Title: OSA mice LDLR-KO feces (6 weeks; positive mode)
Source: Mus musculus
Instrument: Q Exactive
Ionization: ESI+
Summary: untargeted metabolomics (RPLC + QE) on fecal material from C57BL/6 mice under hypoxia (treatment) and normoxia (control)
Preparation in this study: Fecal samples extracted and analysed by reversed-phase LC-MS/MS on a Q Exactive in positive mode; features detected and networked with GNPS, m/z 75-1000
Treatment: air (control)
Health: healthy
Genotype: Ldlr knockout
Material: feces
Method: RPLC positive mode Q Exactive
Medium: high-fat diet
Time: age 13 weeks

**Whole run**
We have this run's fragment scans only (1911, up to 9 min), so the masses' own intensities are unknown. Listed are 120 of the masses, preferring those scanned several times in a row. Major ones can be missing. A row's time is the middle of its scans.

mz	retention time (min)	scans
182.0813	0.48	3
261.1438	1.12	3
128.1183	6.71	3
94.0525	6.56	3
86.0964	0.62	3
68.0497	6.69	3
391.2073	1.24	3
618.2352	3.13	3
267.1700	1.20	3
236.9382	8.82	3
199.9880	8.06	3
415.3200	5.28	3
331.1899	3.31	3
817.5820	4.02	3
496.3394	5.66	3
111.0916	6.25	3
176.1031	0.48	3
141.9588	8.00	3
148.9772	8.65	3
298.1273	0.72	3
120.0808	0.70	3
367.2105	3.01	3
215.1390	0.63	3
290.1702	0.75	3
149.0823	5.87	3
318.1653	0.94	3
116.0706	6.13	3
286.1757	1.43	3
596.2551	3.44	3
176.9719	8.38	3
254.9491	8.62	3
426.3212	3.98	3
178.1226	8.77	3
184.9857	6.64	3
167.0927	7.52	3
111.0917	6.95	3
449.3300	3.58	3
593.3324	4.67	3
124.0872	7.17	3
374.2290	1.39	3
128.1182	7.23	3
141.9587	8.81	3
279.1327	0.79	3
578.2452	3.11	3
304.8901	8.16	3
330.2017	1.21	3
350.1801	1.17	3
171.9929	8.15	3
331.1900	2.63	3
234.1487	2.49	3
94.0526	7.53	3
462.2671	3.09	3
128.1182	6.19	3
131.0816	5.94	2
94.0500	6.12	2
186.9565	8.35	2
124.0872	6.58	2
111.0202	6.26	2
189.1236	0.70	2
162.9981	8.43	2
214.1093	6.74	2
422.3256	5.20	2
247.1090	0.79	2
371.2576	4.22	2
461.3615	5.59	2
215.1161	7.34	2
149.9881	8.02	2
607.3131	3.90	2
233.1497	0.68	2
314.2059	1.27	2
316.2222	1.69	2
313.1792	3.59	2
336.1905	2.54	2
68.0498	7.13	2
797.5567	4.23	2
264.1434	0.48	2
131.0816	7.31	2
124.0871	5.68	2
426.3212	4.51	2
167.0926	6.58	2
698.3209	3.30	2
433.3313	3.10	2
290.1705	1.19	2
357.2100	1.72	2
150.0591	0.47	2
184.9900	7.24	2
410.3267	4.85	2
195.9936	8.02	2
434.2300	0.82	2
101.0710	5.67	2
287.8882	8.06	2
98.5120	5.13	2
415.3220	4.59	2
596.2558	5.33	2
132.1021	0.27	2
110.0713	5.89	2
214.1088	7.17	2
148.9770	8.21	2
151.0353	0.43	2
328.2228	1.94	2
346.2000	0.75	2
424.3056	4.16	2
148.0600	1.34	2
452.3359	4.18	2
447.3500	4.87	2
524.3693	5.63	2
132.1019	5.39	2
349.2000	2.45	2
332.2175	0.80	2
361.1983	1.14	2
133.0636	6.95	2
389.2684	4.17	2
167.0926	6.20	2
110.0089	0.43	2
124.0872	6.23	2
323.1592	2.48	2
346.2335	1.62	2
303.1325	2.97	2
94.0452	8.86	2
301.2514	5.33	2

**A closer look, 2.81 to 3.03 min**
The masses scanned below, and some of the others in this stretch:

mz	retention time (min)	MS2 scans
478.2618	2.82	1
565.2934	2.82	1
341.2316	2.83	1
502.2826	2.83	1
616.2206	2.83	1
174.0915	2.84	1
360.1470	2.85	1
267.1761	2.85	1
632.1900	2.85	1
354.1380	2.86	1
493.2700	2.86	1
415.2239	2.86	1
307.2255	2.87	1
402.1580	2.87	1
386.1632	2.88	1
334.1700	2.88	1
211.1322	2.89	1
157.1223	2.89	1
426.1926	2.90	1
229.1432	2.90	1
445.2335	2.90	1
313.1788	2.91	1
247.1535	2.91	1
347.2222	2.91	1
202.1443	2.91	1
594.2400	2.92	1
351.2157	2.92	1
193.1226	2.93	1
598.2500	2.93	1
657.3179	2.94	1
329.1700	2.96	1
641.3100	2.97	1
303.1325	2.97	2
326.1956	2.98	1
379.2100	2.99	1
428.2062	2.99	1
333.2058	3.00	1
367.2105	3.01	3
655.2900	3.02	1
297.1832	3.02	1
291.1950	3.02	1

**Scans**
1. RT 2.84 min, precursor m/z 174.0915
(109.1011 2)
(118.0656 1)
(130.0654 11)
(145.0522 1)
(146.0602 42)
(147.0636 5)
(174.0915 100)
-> The ion is C11H12NO+.
Peak assignments:
  130.0654 = C9H8N+
  146.0602 = C9H8NO+
  174.0915 = C11H12NO+ precursor

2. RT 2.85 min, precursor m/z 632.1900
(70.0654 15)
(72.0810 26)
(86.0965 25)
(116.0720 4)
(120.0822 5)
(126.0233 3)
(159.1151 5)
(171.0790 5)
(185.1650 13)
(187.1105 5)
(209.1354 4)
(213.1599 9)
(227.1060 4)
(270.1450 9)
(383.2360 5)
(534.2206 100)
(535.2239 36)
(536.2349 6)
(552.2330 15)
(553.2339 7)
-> Neutral losses: SO3 to 552.2330. Low-mass fragments fit 86.0965 C5H12N+, 72.0810 C4H10N+, 70.0654 C4H8N+. Often a marker: 86.0965 (leucine or isoleucine immonium), 70.0654 (proline immonium); isomers are possible.

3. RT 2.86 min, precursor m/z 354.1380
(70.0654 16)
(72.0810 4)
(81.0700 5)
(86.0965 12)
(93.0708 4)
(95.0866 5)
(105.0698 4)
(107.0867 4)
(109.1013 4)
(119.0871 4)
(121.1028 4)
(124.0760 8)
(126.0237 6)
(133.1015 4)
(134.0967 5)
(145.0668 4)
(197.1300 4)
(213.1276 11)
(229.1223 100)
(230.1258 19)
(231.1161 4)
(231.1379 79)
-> Low-mass fragments fit 86.0965 C5H12N+, 70.0654 C4H8N+. Often a marker: 70.0654 (proline immonium); isomers are possible.

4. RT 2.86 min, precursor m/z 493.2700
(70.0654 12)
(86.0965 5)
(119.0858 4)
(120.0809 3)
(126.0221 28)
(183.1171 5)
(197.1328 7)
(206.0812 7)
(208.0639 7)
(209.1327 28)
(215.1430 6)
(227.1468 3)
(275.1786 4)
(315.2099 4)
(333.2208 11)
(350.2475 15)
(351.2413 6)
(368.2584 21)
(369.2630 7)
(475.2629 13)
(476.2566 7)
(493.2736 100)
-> Tentative formulas, best first: C29H37N2O5+ 0.82; C26H41N2O5S+ 0.18. The first would be C29H36N2O5 as [M+H]+. Under C29H37N2O5+: assigned ions: 475.2629 C29H35N2O4+, 368.2584 C24H34NO2+, 351.2413 C23H31N2O+, 350.2475 C24H32NO+, 333.2208 C24H29O+, 315.2099 C24H27+, 275.1786 C21H23+, 215.1430 C15H19O+, 209.1327 C16H17+, 206.0812 C11H12NO3+, 197.1328 C15H17+, 183.1171 C14H15+, 120.0809 C8H10N+, 119.0858 C9H11+, 86.0965 C5H12N+, 70.0654 C4H8N+.

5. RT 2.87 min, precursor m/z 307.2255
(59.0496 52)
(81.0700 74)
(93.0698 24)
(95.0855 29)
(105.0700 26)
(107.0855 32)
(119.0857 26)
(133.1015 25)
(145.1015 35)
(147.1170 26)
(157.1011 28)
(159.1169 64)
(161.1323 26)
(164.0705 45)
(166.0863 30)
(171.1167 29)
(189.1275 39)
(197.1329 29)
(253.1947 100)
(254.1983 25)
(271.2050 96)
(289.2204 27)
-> Neutral losses: 2 H2O to 271.2050, 3 H2O to 253.1947. Low-mass fragments fit 161.1323 C12H17+, 159.1169 C12H15+, 147.1170 C11H15+, 145.1015 C11H13+, 133.1015 C10H13+, 119.0857 C9H11+, 107.0855 C8H11+, 105.0700 C8H9+, 95.0855 C7H11+, 93.0698 C7H9+, 81.0700 C6H9+, 59.0496 C3H7O+.

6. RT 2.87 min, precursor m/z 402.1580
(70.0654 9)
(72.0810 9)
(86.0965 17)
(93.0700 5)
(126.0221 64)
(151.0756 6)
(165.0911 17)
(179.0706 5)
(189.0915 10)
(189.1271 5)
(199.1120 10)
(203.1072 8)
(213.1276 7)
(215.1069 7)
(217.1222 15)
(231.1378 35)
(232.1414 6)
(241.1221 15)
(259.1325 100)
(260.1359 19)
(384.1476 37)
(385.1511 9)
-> Likely formula C18H27NO7S ([M+H]+, ion C18H28NO7S+).
Peak assignments:
  70.0654 = C4H8N+
  72.0810 = C4H10N+
  86.0965 = C5H12N+
  93.0700 = C7H9+
  126.0221 = C2H8NO3S+
  151.0756 = C9H11O2+
  165.0911 = C10H13O2+
  179.0706 = C10H11O3+
  189.0915 = C12H13O2+
  189.1271 = C13H17O+
  199.1120 = C14H15O+
  203.1072 = C13H15O2+
  213.1276 = C15H17O+
  215.1069 = C14H15O2+
  217.1222 = C14H17O2+
  231.1378 = C15H19O2+
  241.1221 = C16H17O2+
  259.1325 = C16H19O3+
  384.1476 = C18H26NO6S+
Ranked candidates for C18H27NO7S [M+H]+:
  CC1=C(C)C(=O)C(CCC(C)(O)CCC(=O)NCCS(=O)(=O)O)=C(C)C1=O (in silico) 0.11
  something else 0.89

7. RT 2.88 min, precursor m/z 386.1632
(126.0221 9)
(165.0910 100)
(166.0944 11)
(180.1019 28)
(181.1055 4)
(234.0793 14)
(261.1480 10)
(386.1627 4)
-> Tentatively alpha-CEHC taurine, Cc1c(C)c2c(c(C)c1O)CCC(C)(CCC(=O)NCCS(=O)(=O)O)O2 (C18H27NO6S, [M+H]+).
Peak assignments:
  126.0221 = C2H8NO3S+
  165.0910 = C10H13O2+
  180.1019 = C10H14NO2+
  234.0793 = C9H16NO4S+
  261.1480 = C16H21O3+
  386.1627 = C18H28NO6S+ precursor
Ranked candidates for C18H27NO6S [M+H]+:
  alpha-CEHC taurine, Cc1c(C)c2c(c(C)c1O)CCC(C)(CCC(=O)NCCS(=O)(=O)O)O2 0.66
  something else 0.34

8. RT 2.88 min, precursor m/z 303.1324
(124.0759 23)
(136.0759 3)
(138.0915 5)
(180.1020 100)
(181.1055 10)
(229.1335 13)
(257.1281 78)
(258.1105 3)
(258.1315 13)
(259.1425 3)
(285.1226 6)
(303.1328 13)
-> Likely formula C16H18N2O4 ([M+H]+, ion C16H19N2O4+).
Peak assignments:
  124.0759 = C7H10NO+
  138.0915 = C8H12NO+
  180.1020 = C10H14NO2+
  229.1335 = C14H17N2O+
  257.1281 = C15H17N2O2+
  285.1226 = C16H17N2O3+
  303.1328 = C16H19N2O4+ precursor

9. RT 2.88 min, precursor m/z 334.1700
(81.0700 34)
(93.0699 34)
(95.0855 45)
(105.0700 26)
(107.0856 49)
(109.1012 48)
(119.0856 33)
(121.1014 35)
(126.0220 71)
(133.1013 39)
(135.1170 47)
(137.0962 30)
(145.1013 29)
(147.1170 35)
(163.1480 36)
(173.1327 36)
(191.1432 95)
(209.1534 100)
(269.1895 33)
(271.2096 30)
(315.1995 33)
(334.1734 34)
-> Tentatively the lipid FA 13:2;O amide of taurine (C15H27NO5S, [M+H]+).
Peak assignments:
  81.0700 = C6H9+
  93.0699 = C7H9+
  95.0855 = C7H11+
  105.0700 = C8H9+
  107.0856 = C8H11+
  109.1012 = C8H13+
  119.0856 = C9H11+
  121.1014 = C9H13+
  126.0220 = C2H8NO3S+
  133.1013 = C10H13+
  135.1170 = C10H15+
  137.0962 = C9H13O+
  145.1013 = C11H13+
  147.1170 = C11H15+
  163.1480 = C12H19+
  173.1327 = C13H17+
  191.1432 = C13H19O+
  209.1534 = C13H21O2+

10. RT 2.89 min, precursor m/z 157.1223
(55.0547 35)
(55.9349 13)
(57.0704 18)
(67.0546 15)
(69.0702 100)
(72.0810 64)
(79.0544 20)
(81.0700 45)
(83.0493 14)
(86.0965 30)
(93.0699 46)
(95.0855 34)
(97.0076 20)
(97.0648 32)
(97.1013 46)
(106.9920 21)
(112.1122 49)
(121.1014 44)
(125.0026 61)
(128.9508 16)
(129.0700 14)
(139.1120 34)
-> Neutral losses: H2O to 139.1120, 2 H2O to 121.1014, C2H4O2 to 97.1013. Low-mass fragments fit 112.1122 C7H14N+, 97.1013 C7H13+, 95.0855 C7H11+, 86.0965 C5H12N+, 81.0700 C6H9+, 69.0702 C5H9+, 67.0546 C5H7+, 57.0704 C4H9+, 55.0547 C4H7+. Often a marker: 86.0965 (leucine or isoleucine immonium); isomers are possible.

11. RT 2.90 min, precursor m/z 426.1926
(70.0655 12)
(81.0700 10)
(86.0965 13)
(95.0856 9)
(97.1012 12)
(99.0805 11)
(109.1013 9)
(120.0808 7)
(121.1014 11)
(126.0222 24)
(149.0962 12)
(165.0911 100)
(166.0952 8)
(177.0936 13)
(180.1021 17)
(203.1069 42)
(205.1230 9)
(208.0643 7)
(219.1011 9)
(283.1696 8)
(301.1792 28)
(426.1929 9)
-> Best ion formula, uncertain: C21H32NO6S+.
Peak assignments:
  70.0655 = C4H8N+
  81.0700 = C6H9+
  86.0965 = C5H12N+
  95.0856 = C7H11+
  97.1012 = C7H13+
  99.0805 = C6H11O+
  109.1013 = C8H13+
  120.0808 = C8H10N+
  121.1014 = C9H13+
  126.0222 = C2H8NO3S+
  149.0962 = C10H13O+
  165.0911 = C10H13O2+
  177.0936 = C8H17O2S+
  180.1021 = C10H14NO2+
  203.1069 = C13H15O2+
  205.1230 = C13H17O2+
  208.0643 = C7H14NO4S+
  219.1011 = C13H15O3+
  283.1696 = C19H23O2+
  301.1792 = C19H25O3+
  426.1929 = C21H32NO6S+ precursor

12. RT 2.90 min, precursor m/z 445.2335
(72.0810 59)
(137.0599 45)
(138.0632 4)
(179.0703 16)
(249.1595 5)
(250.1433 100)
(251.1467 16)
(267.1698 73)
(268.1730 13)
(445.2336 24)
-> Tentatively JBIR-94, COc1cc(CCC(=O)NCCCCNC(=O)CCc2ccc(O)c(OC)c2)ccc1O (C24H32N2O6, [M+H]+). Likely class: Phenols.
Peak assignments:
  72.0810 = C4H10N+
  137.0599 = C8H9O2+
  179.0703 = C10H11O3+
  249.1595 = C14H21N2O2+
  250.1433 = C14H20NO3+
  267.1698 = C14H23N2O3+
  445.2336 = C24H33N2O6+ precursor
Ranked candidates for C24H32N2O6 [M+H]+:
  JBIR-94, COc1cc(CCC(=O)NCCCCNC(=O)CCc2ccc(O)c(OC)c2)ccc1O 0.70
  something else 0.30

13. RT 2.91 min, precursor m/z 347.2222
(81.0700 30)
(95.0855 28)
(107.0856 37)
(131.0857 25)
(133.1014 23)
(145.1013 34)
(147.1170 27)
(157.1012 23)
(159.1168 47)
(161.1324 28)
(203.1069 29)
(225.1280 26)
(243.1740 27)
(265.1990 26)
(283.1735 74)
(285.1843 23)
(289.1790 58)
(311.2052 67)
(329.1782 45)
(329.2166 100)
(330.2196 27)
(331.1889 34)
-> Likely formula C21H30O4 ([M+H]+, ion C21H31O4+).
Peak assignments:
  81.0700 = C6H9+
  95.0855 = C7H11+
  107.0856 = C8H11+
  131.0857 = C10H11+
  133.1014 = C10H13+
  145.1013 = C11H13+
  147.1170 = C11H15+
  157.1012 = C12H13+
  159.1168 = C12H15+
  161.1324 = C12H17+
  203.1069 = C13H15O2+
  243.1740 = C17H23O+
  285.1843 = C19H25O2+
  289.1790 = C18H25O3+
  331.1889 = C20H27O4+

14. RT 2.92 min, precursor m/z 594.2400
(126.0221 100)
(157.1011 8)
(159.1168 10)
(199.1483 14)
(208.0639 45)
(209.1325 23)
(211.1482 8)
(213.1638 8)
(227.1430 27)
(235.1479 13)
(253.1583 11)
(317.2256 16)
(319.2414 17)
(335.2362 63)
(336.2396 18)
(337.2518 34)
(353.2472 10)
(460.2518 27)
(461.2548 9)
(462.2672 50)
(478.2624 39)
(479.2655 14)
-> Best ion formula, uncertain: C26H44NO10S2+. Likely class: Steroids and steroid derivatives.
Peak assignments:
  126.0221 = C2H8NO3S+
  157.1011 = C12H13+
  159.1168 = C12H15+
  199.1483 = C15H19+
  208.0639 = C7H14NO4S+
  209.1325 = C16H17+
  211.1482 = C16H19+
  213.1638 = C16H21+
  227.1430 = C16H19O+
  235.1479 = C18H19+
  253.1583 = C18H21O+
  317.2256 = C24H29+
  319.2414 = C24H31+
  335.2362 = C24H31O+
  337.2518 = C24H33O+
  353.2472 = C24H33O2+

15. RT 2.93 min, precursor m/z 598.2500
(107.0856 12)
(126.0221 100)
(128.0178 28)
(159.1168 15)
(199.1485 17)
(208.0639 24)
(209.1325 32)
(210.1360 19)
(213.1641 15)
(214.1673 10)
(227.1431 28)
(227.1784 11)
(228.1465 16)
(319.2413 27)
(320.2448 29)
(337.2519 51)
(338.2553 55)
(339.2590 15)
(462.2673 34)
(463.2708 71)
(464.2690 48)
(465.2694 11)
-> Low-mass fragments fit 159.1168 C12H15+, 107.0856 C8H11+.

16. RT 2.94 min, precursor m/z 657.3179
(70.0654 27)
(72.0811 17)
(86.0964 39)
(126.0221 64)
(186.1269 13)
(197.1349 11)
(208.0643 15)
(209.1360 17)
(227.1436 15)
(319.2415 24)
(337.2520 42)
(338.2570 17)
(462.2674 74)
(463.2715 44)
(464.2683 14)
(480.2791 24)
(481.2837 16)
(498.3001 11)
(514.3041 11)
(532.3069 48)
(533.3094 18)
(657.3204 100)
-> Neutral losses: C6H8O6 to 481.2837. Low-mass fragments fit 86.0964 C5H12N+, 72.0811 C4H10N+, 70.0654 C4H8N+. Often a marker: 86.0964 (leucine or isoleucine immonium), 70.0654 (proline immonium); isomers are possible.

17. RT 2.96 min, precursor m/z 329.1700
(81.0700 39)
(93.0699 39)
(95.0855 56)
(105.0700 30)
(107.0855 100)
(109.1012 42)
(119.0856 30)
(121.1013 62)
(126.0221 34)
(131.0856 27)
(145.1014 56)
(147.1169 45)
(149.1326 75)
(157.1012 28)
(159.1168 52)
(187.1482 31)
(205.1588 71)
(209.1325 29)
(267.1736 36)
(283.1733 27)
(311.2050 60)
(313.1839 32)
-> Low-mass fragments fit 159.1168 C12H15+, 157.1012 C12H13+, 149.1326 C11H17+, 147.1169 C11H15+, 145.1014 C11H13+, 131.0856 C10H11+, 121.1013 C9H13+, 119.0856 C9H11+, 109.1012 C8H13+, 107.0855 C8H11+, 105.0700 C8H9+, 95.0855 C7H11+, 93.0699 C7H9+, 81.0700 C6H9+. Tentative formulas, best first: C15H25N2O6+ 0.17.

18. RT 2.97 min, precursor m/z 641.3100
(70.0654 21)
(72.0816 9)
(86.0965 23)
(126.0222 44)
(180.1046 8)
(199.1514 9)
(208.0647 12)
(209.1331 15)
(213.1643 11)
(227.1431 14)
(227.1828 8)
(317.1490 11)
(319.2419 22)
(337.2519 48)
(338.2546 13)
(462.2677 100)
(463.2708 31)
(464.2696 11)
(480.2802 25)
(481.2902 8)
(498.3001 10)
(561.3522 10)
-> Low-mass fragments fit 86.0965 C5H12N+, 72.0816 C4H10N+, 70.0654 C4H8N+. Often a marker: 86.0965 (leucine or isoleucine immonium), 70.0654 (proline immonium); isomers are possible.

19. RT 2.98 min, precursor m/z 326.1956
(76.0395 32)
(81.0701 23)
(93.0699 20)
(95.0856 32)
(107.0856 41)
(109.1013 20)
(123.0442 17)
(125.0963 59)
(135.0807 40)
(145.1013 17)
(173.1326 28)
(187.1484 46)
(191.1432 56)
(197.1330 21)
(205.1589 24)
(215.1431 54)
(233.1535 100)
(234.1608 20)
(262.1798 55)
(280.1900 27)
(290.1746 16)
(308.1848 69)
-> The ion is C17H28NO5+.
Peak assignments:
  76.0395 = C2H6NO2+
  81.0701 = C6H9+
  93.0699 = C7H9+
  95.0856 = C7H11+
  107.0856 = C8H11+
  109.1013 = C8H13+
  123.0442 = C7H7O2+
  125.0963 = C8H13O+
  135.0807 = C9H11O+
  145.1013 = C11H13+
  173.1326 = C13H17+
  187.1484 = C14H19+
  191.1432 = C13H19O+
  197.1330 = C15H17+
  205.1589 = C14H21O+
  215.1431 = C15H19O+
  233.1535 = C15H21O2+
  234.1608 = C15H22O2+•
  262.1798 = C16H24NO2+
  280.1900 = C16H26NO3+
  290.1746 = C17H24NO3+
  308.1848 = C17H26NO4+

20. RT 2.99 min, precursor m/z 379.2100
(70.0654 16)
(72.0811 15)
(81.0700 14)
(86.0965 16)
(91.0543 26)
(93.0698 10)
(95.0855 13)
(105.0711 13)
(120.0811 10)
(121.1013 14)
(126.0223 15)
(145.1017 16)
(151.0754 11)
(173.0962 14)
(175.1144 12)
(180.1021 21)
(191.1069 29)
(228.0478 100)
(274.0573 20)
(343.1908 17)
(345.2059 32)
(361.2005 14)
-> Neutral losses: H2O to 361.2005, 2 H2O to 343.1908. Low-mass fragments fit 145.1017 C11H13+, 121.1013 C9H13+, 120.0811 C8H10N+, 105.0711 C8H9+, 95.0855 C7H11+, 93.0698 C7H9+, 91.0543 C7H7+, 86.0965 C5H12N+, 81.0700 C6H9+, 72.0811 C4H10N+, 70.0654 C4H8N+. Often a marker: 91.0543 (benzyl or tropylium), 86.0965 (leucine or isoleucine immonium), 70.0654 (proline immonium); isomers are possible.

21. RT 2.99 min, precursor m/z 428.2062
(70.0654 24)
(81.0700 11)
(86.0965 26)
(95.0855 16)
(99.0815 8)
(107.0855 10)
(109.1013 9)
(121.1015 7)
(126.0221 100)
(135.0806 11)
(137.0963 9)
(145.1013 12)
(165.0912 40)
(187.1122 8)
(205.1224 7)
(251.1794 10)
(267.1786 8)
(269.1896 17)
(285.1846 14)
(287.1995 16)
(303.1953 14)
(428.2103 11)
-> Low-mass fragments fit 145.1013 C11H13+, 121.1015 C9H13+, 109.1013 C8H13+, 107.0855 C8H11+, 99.0815 C6H11O+, 95.0855 C7H11+, 86.0965 C5H12N+, 81.0700 C6H9+, 70.0654 C4H8N+. Often a marker: 86.0965 (leucine or isoleucine immonium), 70.0654 (proline immonium); isomers are possible. Tentative formulas, best first: C17H35NO9P+ 0.31.

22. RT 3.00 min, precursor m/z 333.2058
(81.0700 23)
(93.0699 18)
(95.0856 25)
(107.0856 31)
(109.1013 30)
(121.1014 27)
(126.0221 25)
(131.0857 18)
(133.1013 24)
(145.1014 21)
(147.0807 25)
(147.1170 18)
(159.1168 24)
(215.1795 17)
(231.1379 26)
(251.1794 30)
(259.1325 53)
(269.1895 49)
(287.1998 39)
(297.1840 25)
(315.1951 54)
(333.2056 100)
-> Neutral losses: H2O to 315.1951, 2 H2O to 297.1840, CH2O2 to 287.1998, CH2O2 + H2O to 269.1895. Low-mass fragments fit 159.1168 C12H15+, 147.1170 C11H15+, 145.1014 C11H13+, 133.1013 C10H13+, 131.0857 C10H11+, 121.1014 C9H13+, 109.1013 C8H13+, 107.0856 C8H11+, 95.0856 C7H11+, 93.0699 C7H9+, 81.0700 C6H9+.

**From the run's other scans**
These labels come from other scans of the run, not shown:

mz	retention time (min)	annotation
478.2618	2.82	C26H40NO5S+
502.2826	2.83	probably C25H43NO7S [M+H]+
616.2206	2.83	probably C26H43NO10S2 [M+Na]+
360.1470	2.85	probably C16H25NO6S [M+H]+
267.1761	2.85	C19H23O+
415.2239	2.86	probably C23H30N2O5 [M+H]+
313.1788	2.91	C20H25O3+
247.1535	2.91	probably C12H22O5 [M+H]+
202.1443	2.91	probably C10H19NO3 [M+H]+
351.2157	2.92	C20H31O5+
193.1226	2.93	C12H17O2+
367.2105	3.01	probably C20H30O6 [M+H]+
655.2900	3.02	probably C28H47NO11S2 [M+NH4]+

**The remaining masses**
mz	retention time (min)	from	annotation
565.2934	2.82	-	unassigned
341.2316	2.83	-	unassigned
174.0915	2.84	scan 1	C11H12NO+
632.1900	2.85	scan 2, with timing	probably [M+K]+ of the molecule that gives 616.2206 (C26H43NO10S2)
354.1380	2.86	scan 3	unassigned
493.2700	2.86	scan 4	unassigned
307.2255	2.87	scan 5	unassigned
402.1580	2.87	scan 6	probably C18H27NO7S [M+H]+
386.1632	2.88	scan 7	tentatively alpha-CEHC taurine, C18H27NO6S [M+H]+
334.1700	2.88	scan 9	tentatively FA 13:2;O amide of taurine, C15H27NO5S [M+H]+
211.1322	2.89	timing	probably [M+H-2H2O]+ of the molecule that gives 247.1535 (C12H22O5)
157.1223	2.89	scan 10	unassigned
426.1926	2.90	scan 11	tentatively C21H32NO6S+
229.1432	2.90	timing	probably [M+H-H2O]+ of the molecule that gives 247.1535 (C12H22O5)
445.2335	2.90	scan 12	tentatively JBIR-94, C24H32N2O6 [M+H]+
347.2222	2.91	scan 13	probably C21H30O4 [M+H]+
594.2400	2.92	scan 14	tentatively C26H44NO10S2+
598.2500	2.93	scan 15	unassigned
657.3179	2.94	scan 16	unassigned
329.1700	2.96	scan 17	unassigned
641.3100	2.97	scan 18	unassigned
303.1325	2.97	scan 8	probably C16H18N2O4 [M+H]+
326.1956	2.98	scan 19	C17H28NO5+
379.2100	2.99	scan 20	unassigned
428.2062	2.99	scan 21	unassigned
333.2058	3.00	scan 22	unassigned
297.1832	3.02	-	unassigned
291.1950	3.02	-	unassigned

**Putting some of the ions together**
- At 2.83 min, 2 masses probably come from one molecule, C26H43NO10S2: 616.2206 [M+Na]+ and 632.1900 [M+K]+.
- At 2.91 min, 3 masses probably come from one molecule, C12H22O5: 247.1535 [M+H]+, 229.1432 [M+H-H2O]+ and 211.1322 [M+H-2H2O]+.